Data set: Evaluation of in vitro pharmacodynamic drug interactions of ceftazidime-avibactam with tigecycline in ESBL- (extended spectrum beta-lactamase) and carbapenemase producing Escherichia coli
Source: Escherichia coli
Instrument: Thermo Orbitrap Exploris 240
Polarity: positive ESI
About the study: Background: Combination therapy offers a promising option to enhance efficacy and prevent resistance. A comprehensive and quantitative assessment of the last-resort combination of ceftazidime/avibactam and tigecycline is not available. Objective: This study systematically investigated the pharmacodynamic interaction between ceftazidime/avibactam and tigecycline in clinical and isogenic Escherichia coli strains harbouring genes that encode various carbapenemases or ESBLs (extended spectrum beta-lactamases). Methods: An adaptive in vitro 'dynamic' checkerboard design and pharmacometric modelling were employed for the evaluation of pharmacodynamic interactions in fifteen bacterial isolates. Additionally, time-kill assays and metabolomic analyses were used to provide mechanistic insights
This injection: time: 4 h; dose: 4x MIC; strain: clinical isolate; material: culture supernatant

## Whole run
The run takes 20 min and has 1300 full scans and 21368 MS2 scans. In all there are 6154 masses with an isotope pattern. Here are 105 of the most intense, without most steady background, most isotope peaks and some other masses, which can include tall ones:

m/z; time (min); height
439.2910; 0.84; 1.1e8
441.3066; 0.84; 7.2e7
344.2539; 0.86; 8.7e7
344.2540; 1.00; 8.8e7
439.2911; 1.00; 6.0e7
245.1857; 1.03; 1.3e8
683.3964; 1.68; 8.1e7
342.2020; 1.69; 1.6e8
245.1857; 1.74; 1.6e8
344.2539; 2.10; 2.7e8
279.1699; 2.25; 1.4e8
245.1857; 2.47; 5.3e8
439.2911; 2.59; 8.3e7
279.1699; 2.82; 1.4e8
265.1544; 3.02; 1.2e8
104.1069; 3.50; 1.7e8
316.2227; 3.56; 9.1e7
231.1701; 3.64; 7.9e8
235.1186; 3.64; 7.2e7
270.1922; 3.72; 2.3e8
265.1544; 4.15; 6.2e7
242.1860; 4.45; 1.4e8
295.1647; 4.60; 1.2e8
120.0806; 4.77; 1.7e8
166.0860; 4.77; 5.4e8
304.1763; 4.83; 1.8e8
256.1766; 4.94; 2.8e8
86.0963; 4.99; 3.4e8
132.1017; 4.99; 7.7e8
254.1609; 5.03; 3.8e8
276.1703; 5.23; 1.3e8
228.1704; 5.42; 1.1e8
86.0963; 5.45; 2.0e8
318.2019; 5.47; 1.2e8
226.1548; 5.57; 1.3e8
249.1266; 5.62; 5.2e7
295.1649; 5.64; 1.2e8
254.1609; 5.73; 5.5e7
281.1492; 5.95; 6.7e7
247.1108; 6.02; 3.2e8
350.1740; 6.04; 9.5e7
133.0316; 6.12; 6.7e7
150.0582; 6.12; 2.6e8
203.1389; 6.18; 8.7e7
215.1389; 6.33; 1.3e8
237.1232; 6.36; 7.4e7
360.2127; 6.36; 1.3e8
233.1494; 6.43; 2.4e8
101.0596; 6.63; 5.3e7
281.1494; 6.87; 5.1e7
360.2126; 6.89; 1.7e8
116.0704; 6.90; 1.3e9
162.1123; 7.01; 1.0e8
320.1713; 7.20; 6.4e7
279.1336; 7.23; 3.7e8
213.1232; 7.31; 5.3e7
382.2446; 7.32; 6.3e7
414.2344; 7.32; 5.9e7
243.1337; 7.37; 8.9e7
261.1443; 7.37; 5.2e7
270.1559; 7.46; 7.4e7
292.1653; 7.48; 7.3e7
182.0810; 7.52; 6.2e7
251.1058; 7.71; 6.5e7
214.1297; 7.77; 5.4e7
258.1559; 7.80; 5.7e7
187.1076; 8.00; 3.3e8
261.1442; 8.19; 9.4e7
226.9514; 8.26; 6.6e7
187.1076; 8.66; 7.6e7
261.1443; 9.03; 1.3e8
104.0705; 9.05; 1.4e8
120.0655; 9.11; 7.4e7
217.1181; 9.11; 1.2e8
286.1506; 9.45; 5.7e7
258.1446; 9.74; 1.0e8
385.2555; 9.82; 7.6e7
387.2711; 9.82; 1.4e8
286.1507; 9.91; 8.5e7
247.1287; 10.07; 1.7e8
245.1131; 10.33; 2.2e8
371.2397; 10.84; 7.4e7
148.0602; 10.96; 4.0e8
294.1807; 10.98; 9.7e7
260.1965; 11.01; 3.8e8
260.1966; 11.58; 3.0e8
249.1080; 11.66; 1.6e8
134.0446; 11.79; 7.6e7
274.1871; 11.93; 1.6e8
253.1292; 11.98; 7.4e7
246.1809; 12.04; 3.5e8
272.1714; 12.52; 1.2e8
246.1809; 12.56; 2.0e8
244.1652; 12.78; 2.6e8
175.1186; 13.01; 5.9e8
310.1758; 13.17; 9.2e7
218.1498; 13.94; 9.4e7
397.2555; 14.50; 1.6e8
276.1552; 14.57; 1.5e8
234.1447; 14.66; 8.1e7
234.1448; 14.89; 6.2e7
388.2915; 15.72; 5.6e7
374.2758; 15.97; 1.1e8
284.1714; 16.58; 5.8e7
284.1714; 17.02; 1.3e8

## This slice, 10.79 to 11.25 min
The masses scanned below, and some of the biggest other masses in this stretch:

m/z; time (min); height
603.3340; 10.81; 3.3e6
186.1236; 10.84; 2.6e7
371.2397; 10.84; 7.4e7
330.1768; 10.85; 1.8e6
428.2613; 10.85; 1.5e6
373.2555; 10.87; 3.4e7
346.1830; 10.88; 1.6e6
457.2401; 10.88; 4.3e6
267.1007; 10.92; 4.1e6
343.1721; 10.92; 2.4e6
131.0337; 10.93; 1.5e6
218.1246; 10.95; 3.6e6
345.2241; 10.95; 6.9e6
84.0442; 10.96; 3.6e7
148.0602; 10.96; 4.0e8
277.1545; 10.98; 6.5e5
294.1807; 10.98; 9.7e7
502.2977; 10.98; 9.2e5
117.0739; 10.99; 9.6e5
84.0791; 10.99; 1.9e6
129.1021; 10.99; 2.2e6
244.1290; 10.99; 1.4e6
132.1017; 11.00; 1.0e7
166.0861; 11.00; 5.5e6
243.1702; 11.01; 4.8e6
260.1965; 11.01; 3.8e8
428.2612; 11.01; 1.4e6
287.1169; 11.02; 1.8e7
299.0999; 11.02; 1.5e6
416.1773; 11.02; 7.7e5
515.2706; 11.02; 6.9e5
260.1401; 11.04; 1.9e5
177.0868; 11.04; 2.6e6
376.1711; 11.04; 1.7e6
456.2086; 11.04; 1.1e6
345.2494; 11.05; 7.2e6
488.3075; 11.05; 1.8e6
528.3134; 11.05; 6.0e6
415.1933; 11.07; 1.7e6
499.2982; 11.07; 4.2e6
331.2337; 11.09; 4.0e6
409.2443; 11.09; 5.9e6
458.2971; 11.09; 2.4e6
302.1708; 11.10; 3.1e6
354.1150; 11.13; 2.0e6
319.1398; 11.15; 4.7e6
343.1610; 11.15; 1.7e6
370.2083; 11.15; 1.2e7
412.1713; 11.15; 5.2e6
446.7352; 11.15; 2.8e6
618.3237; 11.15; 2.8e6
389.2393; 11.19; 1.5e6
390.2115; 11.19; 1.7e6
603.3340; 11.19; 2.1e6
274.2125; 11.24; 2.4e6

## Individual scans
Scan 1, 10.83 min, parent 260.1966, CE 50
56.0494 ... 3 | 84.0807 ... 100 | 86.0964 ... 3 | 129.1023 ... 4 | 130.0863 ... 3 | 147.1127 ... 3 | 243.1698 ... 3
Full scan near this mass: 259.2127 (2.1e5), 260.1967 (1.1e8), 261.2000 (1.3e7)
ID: Neutral formula C12H25N3O3 ([M+H]+); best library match H-Lys-Leu-OH, SMILES CC(C)CC(NC(=O)C(N)CCCCN)C(=O)O. A positional isomer or stereoisomer could give the same spectrum. Belongs to Organic acids and derivatives > Carboxylic acids and derivatives.
Peak formulas, by exact mass: 243.1698 C12H23N2O3+ (NH3 lost) | 147.1127 C6H15N2O2+ (C6H11NO lost) | 130.0863 C6H12NO2+ (C6H14N2O lost) | 129.1023 C6H13N2O+ (C6H13NO2 lost) | 86.0964 C5H12N+ (C7H14N2O3 lost) | 84.0807 C5H10N+ (C7H16N2O3 lost) | 56.0494 C3H6N+

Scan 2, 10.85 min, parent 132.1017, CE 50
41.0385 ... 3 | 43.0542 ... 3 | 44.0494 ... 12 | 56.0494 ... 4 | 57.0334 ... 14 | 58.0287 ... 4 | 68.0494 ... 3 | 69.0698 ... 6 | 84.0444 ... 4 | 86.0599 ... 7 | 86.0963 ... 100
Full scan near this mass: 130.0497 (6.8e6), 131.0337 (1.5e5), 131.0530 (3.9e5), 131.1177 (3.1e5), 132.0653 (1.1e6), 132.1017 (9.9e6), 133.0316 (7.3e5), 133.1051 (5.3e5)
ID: C6H13NO2, [M+H]+: Leucine or an isomer (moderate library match). CC(C)CC(N)C(=O)O The isomer Norleucine (CCCCC(N)C(=O)O) fits about as well.
Peak formulas, by exact mass: 86.0963 C5H12N+ (CH2O2 lost) | 69.0698 C5H9+ (CH5NO2 lost) | 44.0494 C2H6N+ (C4H8O2 lost) | 43.0542 C3H7+ (C3H7NO2 lost) | 41.0385 C3H5+ (C3H9NO2 lost)

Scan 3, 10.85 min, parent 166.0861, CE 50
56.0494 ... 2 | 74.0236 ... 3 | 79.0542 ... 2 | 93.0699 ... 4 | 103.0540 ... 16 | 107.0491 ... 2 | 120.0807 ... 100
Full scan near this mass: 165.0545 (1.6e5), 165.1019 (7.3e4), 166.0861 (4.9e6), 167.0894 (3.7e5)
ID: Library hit: Phenylalanine; C9H11NO2; [M+H]+; NC(Cc1ccccc1)C(=O)O.
Peak formulas, by exact mass: 120.0807 C8H10N+ (CH2O2 lost) | 107.0491 C7H7O+ (C2H5NO lost) | 103.0540 C8H7+ (CH5NO2 lost) | 93.0699 C7H9+ (C2H3NO2 lost) | 79.0542 C6H7+ (C3H5NO2 lost)

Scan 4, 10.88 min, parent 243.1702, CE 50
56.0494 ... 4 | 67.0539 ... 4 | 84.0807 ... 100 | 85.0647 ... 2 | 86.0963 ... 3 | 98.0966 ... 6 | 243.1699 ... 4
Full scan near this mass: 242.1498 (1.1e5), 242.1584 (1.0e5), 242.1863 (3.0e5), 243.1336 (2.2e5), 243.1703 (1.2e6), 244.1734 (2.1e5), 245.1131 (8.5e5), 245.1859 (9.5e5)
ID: Appears at about the same time as scan 1, and the two masses fit one molecule, C12H25N3O3, as [M+H]+ there and [M+H-NH3]+ here. The ion is then C12H23N2O3+.
Peak formulas, by exact mass: 243.1699 C12H23N2O3+ (precursor) | 98.0966 C6H12N+ (C6H11NO3 lost) | 84.0807 C5H10N+ (C7H13NO3 lost)

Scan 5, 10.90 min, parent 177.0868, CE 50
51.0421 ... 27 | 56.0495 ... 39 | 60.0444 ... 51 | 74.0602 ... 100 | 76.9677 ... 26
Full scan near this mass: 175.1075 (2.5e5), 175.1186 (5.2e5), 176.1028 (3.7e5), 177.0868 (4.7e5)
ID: Likely formula C6H12N2O4 ([M+H]+, ion C6H13N2O4+). (p = 0.95).
Peak formulas, by exact mass: 74.0602 C3H8NO+ (C3H5NO3 lost) | 60.0444 C2H6NO+ (C4H7NO3 lost) | 56.0495 C3H6N+ (C3H7NO4 lost)

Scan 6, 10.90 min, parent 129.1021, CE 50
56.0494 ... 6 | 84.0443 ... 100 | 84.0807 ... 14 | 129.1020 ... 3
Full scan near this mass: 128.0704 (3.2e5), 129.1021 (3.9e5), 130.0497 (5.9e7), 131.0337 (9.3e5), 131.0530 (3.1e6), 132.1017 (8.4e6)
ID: Ion formula C6H13N2O+; adduct and structure open. Possibly formed in the source. (p = 1.00).
Peak formulas, by exact mass: 129.1020 C6H13N2O+ (precursor) | 84.0807 C5H10N+ (CH3NO lost) | 84.0443 C4H6NO+ (C2H7N lost) | 56.0494 C3H6N+ (C3H7NO lost)

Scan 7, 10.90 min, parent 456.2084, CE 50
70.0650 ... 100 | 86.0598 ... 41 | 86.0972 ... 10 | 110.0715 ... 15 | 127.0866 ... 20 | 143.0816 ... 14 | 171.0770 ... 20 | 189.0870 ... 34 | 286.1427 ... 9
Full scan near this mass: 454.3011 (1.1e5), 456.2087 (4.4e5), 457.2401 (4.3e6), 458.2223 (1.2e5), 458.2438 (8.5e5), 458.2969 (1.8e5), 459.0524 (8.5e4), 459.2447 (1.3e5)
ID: Likely formula C19H29N5O8 ([M+H]+, ion C19H30N5O8+). (p = 0.98).
Peak formulas, by exact mass: 286.1427 C17H20NO3+ (C2H10N4O5 lost) | 189.0870 C7H13N2O4+ | 171.0770 C7H11N2O3+ | 143.0816 C6H11N2O2+ | 127.0866 C6H11N2O+ | 110.0715 C5H8N3+ | 86.0972 C5H12N+ | 86.0598 C4H8NO+ | 70.0650 C4H8N+

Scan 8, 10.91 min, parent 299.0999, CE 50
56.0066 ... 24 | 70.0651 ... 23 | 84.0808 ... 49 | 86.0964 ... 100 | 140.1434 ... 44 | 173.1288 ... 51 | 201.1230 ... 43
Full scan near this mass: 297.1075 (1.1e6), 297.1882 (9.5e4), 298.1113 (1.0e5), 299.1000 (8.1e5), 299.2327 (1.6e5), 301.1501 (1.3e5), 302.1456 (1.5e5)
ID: Likely formula C9H19N2O7P ([M+H]+, ion C9H20N2O7P+). (p = 0.94). Likely class: Carboxylic acids and derivatives.
Chance of each structure for C9H19N2O7P [M+H]+: CCC(C)C(NC(=O)C(N)COP(=O)(O)O)C(=O)O (in silico): 0.08 | CC(C)CC(NC(=O)C(N)COP(=O)(O)O)C(=O)O (in silico): 0.04 | other: 0.88
Peak formulas, by exact mass: 201.1230 C9H17N2O3+ (H3PO4 lost) | 173.1288 C8H17N2O2+ (CH3O5P lost) | 140.1434 C9H18N+ (H2NO7P lost) | 86.0964 C5H12N+ | 84.0808 C5H10N+ | 70.0651 C4H8N+

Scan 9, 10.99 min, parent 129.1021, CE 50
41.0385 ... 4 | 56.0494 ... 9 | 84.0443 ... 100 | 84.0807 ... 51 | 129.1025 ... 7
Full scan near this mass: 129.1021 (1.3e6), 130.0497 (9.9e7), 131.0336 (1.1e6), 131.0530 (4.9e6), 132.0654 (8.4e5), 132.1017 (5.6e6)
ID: Ion formula C6H13N2O+; adduct and structure open. Possibly formed in the source. (p = 1.00).
Peak formulas, by exact mass: 129.1025 C6H13N2O+ (precursor) | 84.0807 C5H10N+ (CH3NO lost) | 84.0443 C4H6NO+ (C2H7N lost) | 56.0494 C3H6N+ (C3H7NO lost) | 41.0385 C3H5+ (C3H8N2O lost)

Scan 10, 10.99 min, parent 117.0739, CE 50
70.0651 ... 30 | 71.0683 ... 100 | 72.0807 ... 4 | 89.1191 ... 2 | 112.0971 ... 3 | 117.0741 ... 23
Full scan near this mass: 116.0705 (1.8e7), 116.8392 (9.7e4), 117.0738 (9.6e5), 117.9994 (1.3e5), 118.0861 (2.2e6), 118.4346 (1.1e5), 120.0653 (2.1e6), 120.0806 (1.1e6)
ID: Losses from the precursor: CH2O2 to 71.0683.

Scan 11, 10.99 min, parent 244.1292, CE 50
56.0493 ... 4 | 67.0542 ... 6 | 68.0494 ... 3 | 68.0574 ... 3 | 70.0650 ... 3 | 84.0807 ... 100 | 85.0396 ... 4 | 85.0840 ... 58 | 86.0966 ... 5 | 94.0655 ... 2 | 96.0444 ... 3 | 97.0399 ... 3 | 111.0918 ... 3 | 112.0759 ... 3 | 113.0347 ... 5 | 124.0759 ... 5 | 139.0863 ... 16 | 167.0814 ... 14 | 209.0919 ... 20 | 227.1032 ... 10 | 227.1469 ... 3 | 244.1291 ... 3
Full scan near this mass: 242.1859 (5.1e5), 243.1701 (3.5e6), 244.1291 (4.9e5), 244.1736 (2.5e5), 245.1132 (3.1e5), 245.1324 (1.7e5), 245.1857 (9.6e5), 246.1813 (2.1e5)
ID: Losses from the precursor: NH3 to 227.1032, H2O + NH3 to 209.0919. Low-mass fragments fit 167.0814 C8H11N2O2+, 139.0863 C7H11N2O+, 113.0347 C4H5N2O2+, 84.0807 C5H10N+, 67.0542 C5H7+.

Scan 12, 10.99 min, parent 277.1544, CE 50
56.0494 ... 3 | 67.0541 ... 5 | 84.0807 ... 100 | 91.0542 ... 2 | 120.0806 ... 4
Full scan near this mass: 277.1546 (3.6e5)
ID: Ion formula C15H21N2O3+; adduct and structure open. (p = 0.99). Likely class: Carboxylic acids and derivatives.
Peak formulas, by exact mass: 84.0807 C5H10N+ (C10H11NO3 lost) | 67.0541 C5H7+

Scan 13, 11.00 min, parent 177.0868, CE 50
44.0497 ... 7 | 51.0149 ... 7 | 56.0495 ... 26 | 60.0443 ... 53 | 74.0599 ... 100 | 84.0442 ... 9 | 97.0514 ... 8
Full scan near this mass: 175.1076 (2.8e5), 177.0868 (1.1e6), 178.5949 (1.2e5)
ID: Likely formula C6H12N2O4 ([M+H]+, ion C6H13N2O4+). (p = 0.99).
Chance of each structure for C6H12N2O4 [M+H]+: H-Thr-Gly-OH, CC(O)C(N)C(=O)NCC(=O)O: 0.19 | Glycyl-dl-threonine, CC(O)C(NC(=O)CN)C(=O)O: 0.12 | H-ser-ala-oh, CC(NC(=O)C(N)CO)C(=O)O: 0.04 | CNC(CO)C(=O)NCC(=O)O (in silico): 0.03 | other: 0.62
Peak formulas, by exact mass: 84.0442 C4H6NO+ (C2H7NO3 lost) | 74.0599 C3H8NO+ (C3H5NO3 lost) | 60.0443 C2H6NO+ (C4H7NO3 lost) | 56.0495 C3H6N+ (C3H7NO4 lost) | 44.0497 C2H6N+ (C4H7NO4 lost)

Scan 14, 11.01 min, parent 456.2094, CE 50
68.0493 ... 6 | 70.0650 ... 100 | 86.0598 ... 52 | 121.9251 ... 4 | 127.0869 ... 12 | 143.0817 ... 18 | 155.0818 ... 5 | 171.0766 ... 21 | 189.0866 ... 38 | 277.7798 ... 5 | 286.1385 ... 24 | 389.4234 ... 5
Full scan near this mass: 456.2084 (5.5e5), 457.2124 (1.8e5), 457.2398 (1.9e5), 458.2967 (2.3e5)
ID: Likely formula C19H29N5O8 ([M+H]+, ion C19H30N5O8+). (p = 0.99).
Peak formulas, by exact mass: 189.0866 C7H13N2O4+ | 171.0766 C7H11N2O3+ | 155.0818 C7H11N2O2+ | 143.0817 C6H11N2O2+ | 127.0869 C6H11N2O+ | 86.0598 C4H8NO+ | 70.0650 C4H8N+ | 68.0493 C4H6N+

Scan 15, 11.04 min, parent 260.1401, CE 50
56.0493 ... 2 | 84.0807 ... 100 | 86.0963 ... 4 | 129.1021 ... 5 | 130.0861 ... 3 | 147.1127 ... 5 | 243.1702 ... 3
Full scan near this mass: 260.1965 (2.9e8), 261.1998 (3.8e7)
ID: Likely formula C14H17N3O2 ([M+H]+, ion C14H18N3O2+). (p = 0.75) The spectrum may be mixed.
Peak formulas, by exact mass: 129.1021 C6H13N2O+ (C8H5NO lost) | 86.0963 C5H12N+ (C9H6N2O2 lost) | 84.0807 C5H10N+ (C9H8N2O2 lost)

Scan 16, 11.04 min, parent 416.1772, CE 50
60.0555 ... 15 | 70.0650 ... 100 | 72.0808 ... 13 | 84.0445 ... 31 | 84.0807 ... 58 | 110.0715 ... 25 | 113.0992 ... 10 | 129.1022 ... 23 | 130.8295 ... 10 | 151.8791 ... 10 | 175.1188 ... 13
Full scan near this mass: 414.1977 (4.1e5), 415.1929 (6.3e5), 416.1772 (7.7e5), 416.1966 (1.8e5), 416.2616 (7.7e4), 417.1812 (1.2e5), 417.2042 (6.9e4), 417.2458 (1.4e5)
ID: Formula candidates: C16H26N5O8+, score 0.66. Top candidate: [M+H]+ of C16H25N5O8. Assuming C16H26N5O8+: fragment formulas: 175.1188 C6H15N4O2+, 129.1022 C6H13N2O+, 110.0715 C5H8N3+, 84.0807 C5H10N+, 84.0445 C4H6NO+, 72.0808 C4H10N+, 70.0650 C4H8N+.

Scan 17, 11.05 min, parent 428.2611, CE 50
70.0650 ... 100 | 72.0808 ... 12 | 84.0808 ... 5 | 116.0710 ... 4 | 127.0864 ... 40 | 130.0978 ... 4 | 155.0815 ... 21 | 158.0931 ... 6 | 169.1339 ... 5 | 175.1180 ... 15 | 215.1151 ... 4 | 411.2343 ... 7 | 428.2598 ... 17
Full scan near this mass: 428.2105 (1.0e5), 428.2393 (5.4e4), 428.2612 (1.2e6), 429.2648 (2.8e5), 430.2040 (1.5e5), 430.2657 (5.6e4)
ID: Likely formula C18H33N7O5 ([M+H]+, ion C18H34N7O5+). (p = 0.96). Likely class: Polypeptides.
Chance of each structure for C18H33N7O5 [M+H]+: CC(C)C(N)C(=O)NCC(=O)N1CCCC1C(=O)NC(CCCNC(=N)N)C(=O)O (in silico): 0.11 | other: 0.89
Peak formulas, by exact mass: 428.2598 C18H34N7O5+ (precursor) | 411.2343 C18H31N6O5+ (NH3 lost) | 175.1180 C6H15N4O2+ | 169.1339 C9H17N2O+ | 158.0931 C6H12N3O2+ | 155.0815 C7H11N2O2+ | 127.0864 C6H11N2O+ | 116.0710 C5H10NO2+ | 84.0808 C5H10N+ | 72.0808 C4H10N+ | 70.0650 C4H8N+

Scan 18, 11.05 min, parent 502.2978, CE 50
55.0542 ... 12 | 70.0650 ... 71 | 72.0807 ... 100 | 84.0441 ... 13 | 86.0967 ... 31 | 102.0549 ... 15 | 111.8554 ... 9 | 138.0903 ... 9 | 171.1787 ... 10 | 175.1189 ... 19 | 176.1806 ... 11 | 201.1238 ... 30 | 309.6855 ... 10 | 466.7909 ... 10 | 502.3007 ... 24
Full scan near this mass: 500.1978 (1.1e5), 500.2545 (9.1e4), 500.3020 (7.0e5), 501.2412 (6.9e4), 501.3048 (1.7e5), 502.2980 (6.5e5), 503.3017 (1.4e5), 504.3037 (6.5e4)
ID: Likely formula C21H39N7O7 ([M+H]+, ion C21H40N7O7+). (p = 0.94). Likely class: Polypeptides.
Chance of each structure for C21H39N7O7 [M+H]+: CC(C)C(NC(=O)C(N)CCC(=O)O)C(=O)NC(C(=O)NC(CCCNC(=N)N)C(=O)O)C(C)C (in silico): 0.10 | CC(C)C(N)C(=O)NC(CCC(=O)O)C(=O)NC(C(=O)NC(CCCNC(=N)N)C(=O)O)C(C)C (in silico): 0.06 | other: 0.84
Peak formulas, by exact mass: 502.3007 C21H40N7O7+ (precursor) | 201.1238 C9H17N2O3+ | 175.1189 C6H15N4O2+ | 102.0549 C4H8NO2+ | 86.0967 C5H12N+ | 84.0441 C4H6NO+ | 72.0807 C4H10N+ | 70.0650 C4H8N+ | 55.0542 C4H7+

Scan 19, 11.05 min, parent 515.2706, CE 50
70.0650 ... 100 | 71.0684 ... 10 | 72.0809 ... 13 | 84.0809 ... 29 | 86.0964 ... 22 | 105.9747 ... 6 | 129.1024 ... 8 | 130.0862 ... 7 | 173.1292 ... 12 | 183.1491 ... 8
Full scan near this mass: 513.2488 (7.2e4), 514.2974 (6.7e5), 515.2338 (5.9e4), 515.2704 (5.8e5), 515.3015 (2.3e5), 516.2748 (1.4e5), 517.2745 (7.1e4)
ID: Low-mass fragments fit 130.0862 C6H12NO2+, 129.1024 C6H13N2O+, 86.0964 C5H12N+, 84.0809 C5H10N+, 72.0809 C4H10N+, 70.0650 C4H8N+. Formula candidates: C23H39N4O9+, score 0.45.

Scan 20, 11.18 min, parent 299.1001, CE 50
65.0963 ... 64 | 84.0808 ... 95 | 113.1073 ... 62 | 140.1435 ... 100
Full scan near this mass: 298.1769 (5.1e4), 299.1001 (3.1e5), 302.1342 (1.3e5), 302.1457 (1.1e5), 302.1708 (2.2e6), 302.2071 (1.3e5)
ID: Likely formula C9H19N2O7P ([M+H]+, ion C9H20N2O7P+). (p = 0.89). Likely class: Carboxylic acids and derivatives. A better scan would help confirm this.
Chance of each structure for C9H19N2O7P [M+H]+: CCC(C)C(NC(=O)C(N)COP(=O)(O)O)C(=O)O (in silico): 0.07 | CC(C)CC(NC(=O)C(N)COP(=O)(O)O)C(=O)O (in silico): 0.04 | other: 0.89
Peak formulas, by exact mass: 140.1435 C9H18N+ (H2NO7P lost) | 113.1073 C6H13N2+ (C3H7O7P lost) | 84.0808 C5H10N+

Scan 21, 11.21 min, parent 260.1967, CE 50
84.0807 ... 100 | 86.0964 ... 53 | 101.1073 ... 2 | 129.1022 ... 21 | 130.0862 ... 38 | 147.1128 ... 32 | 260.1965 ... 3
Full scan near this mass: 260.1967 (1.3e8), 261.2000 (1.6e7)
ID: [M+H]+ of C12H25N3O3; a weak lead is H-Lys-Leu-OH, CC(C)CC(NC(=O)C(N)CCCCN)C(=O)O or something close to it. (p = 0.56). Likely class: Carboxylic acids and derivatives.
Peak formulas, by exact mass: 260.1965 C12H26N3O3+ (precursor) | 147.1128 C6H15N2O2+ (C6H11NO lost) | 130.0862 C6H12NO2+ (C6H14N2O lost) | 129.1022 C6H13N2O+ (C6H13NO2 lost) | 86.0964 C5H12N+ (C7H14N2O3 lost) | 84.0807 C5H10N+ (C7H16N2O3 lost)

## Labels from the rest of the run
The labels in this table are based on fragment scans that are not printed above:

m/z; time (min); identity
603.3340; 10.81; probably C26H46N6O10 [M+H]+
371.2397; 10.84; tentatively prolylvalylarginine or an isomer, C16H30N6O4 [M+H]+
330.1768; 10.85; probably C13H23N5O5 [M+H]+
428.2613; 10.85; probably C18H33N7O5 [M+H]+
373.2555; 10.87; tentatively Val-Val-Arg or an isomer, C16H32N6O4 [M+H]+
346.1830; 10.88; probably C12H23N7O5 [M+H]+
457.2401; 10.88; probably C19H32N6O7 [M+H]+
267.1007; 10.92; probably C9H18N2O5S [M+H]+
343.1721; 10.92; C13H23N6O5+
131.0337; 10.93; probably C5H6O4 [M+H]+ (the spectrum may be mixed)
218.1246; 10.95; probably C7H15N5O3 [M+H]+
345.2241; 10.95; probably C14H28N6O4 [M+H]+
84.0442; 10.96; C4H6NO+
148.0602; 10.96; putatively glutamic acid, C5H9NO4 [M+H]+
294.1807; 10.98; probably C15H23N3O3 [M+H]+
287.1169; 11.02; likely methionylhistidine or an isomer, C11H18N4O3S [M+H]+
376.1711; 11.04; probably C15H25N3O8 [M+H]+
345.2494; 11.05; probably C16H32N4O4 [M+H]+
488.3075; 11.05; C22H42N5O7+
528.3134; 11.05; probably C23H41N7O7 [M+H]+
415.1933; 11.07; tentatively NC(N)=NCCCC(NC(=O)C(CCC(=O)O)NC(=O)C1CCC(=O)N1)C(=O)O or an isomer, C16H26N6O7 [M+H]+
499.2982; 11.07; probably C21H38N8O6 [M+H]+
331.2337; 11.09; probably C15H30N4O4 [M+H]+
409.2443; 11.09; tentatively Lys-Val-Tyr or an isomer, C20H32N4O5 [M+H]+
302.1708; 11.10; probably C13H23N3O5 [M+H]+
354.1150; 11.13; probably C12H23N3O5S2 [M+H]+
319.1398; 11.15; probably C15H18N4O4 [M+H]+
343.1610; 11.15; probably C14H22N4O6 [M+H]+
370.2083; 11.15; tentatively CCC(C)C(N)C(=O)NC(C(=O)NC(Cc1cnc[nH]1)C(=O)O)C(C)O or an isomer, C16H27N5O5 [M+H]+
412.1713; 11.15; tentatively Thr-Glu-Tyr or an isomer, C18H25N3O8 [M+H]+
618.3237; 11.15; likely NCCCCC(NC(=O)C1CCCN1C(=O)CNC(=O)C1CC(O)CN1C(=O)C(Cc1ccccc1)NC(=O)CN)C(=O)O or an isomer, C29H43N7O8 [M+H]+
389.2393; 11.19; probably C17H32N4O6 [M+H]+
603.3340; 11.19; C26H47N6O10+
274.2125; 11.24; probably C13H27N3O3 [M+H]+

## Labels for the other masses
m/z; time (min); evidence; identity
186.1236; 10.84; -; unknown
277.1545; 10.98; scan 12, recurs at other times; C15H21N2O3+ (perhaps background, or a peak's tail)
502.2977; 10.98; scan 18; probably C21H39N7O7 [M+H]+
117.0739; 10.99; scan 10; unknown
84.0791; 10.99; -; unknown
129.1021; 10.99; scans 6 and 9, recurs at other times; C6H13N2O+ (perhaps background, or a peak's tail)
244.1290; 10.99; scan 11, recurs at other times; unknown (perhaps background, or a peak's tail)
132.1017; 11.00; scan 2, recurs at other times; tentatively Leucine or an isomer, C6H13NO2 [M+H]+ (perhaps background, or a peak's tail)
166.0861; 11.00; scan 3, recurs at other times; putatively Phenylalanine, C9H11NO2 [M+H]+ (perhaps background, or a peak's tail)
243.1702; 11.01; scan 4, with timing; probably [M+H-NH3]+ of the molecule that gives 260.1965 (putatively H-Lys-Leu-OH or an isomer)
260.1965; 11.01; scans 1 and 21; putatively H-Lys-Leu-OH or an isomer, C12H25N3O3 [M+H]+
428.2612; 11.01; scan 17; probably C18H33N7O5 [M+H]+
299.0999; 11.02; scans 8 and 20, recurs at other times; probably C9H19N2O7P [M+H]+ (perhaps background, or a peak's tail)
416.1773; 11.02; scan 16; unknown
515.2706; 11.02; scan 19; unknown
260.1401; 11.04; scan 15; probably C14H17N3O2 [M+H]+ (the spectrum may be mixed)
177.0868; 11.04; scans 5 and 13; probably C6H12N2O4 [M+H]+
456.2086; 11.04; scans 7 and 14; probably C19H29N5O8 [M+H]+
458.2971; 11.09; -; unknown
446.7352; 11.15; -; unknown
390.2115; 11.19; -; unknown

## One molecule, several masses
- At 11.01 min, 2 masses probably come from one molecule, putatively H-Lys-Leu-OH or an isomer (C12H25N3O3): 260.1965 [M+H]+ and 243.1702 [M+H-NH3]+.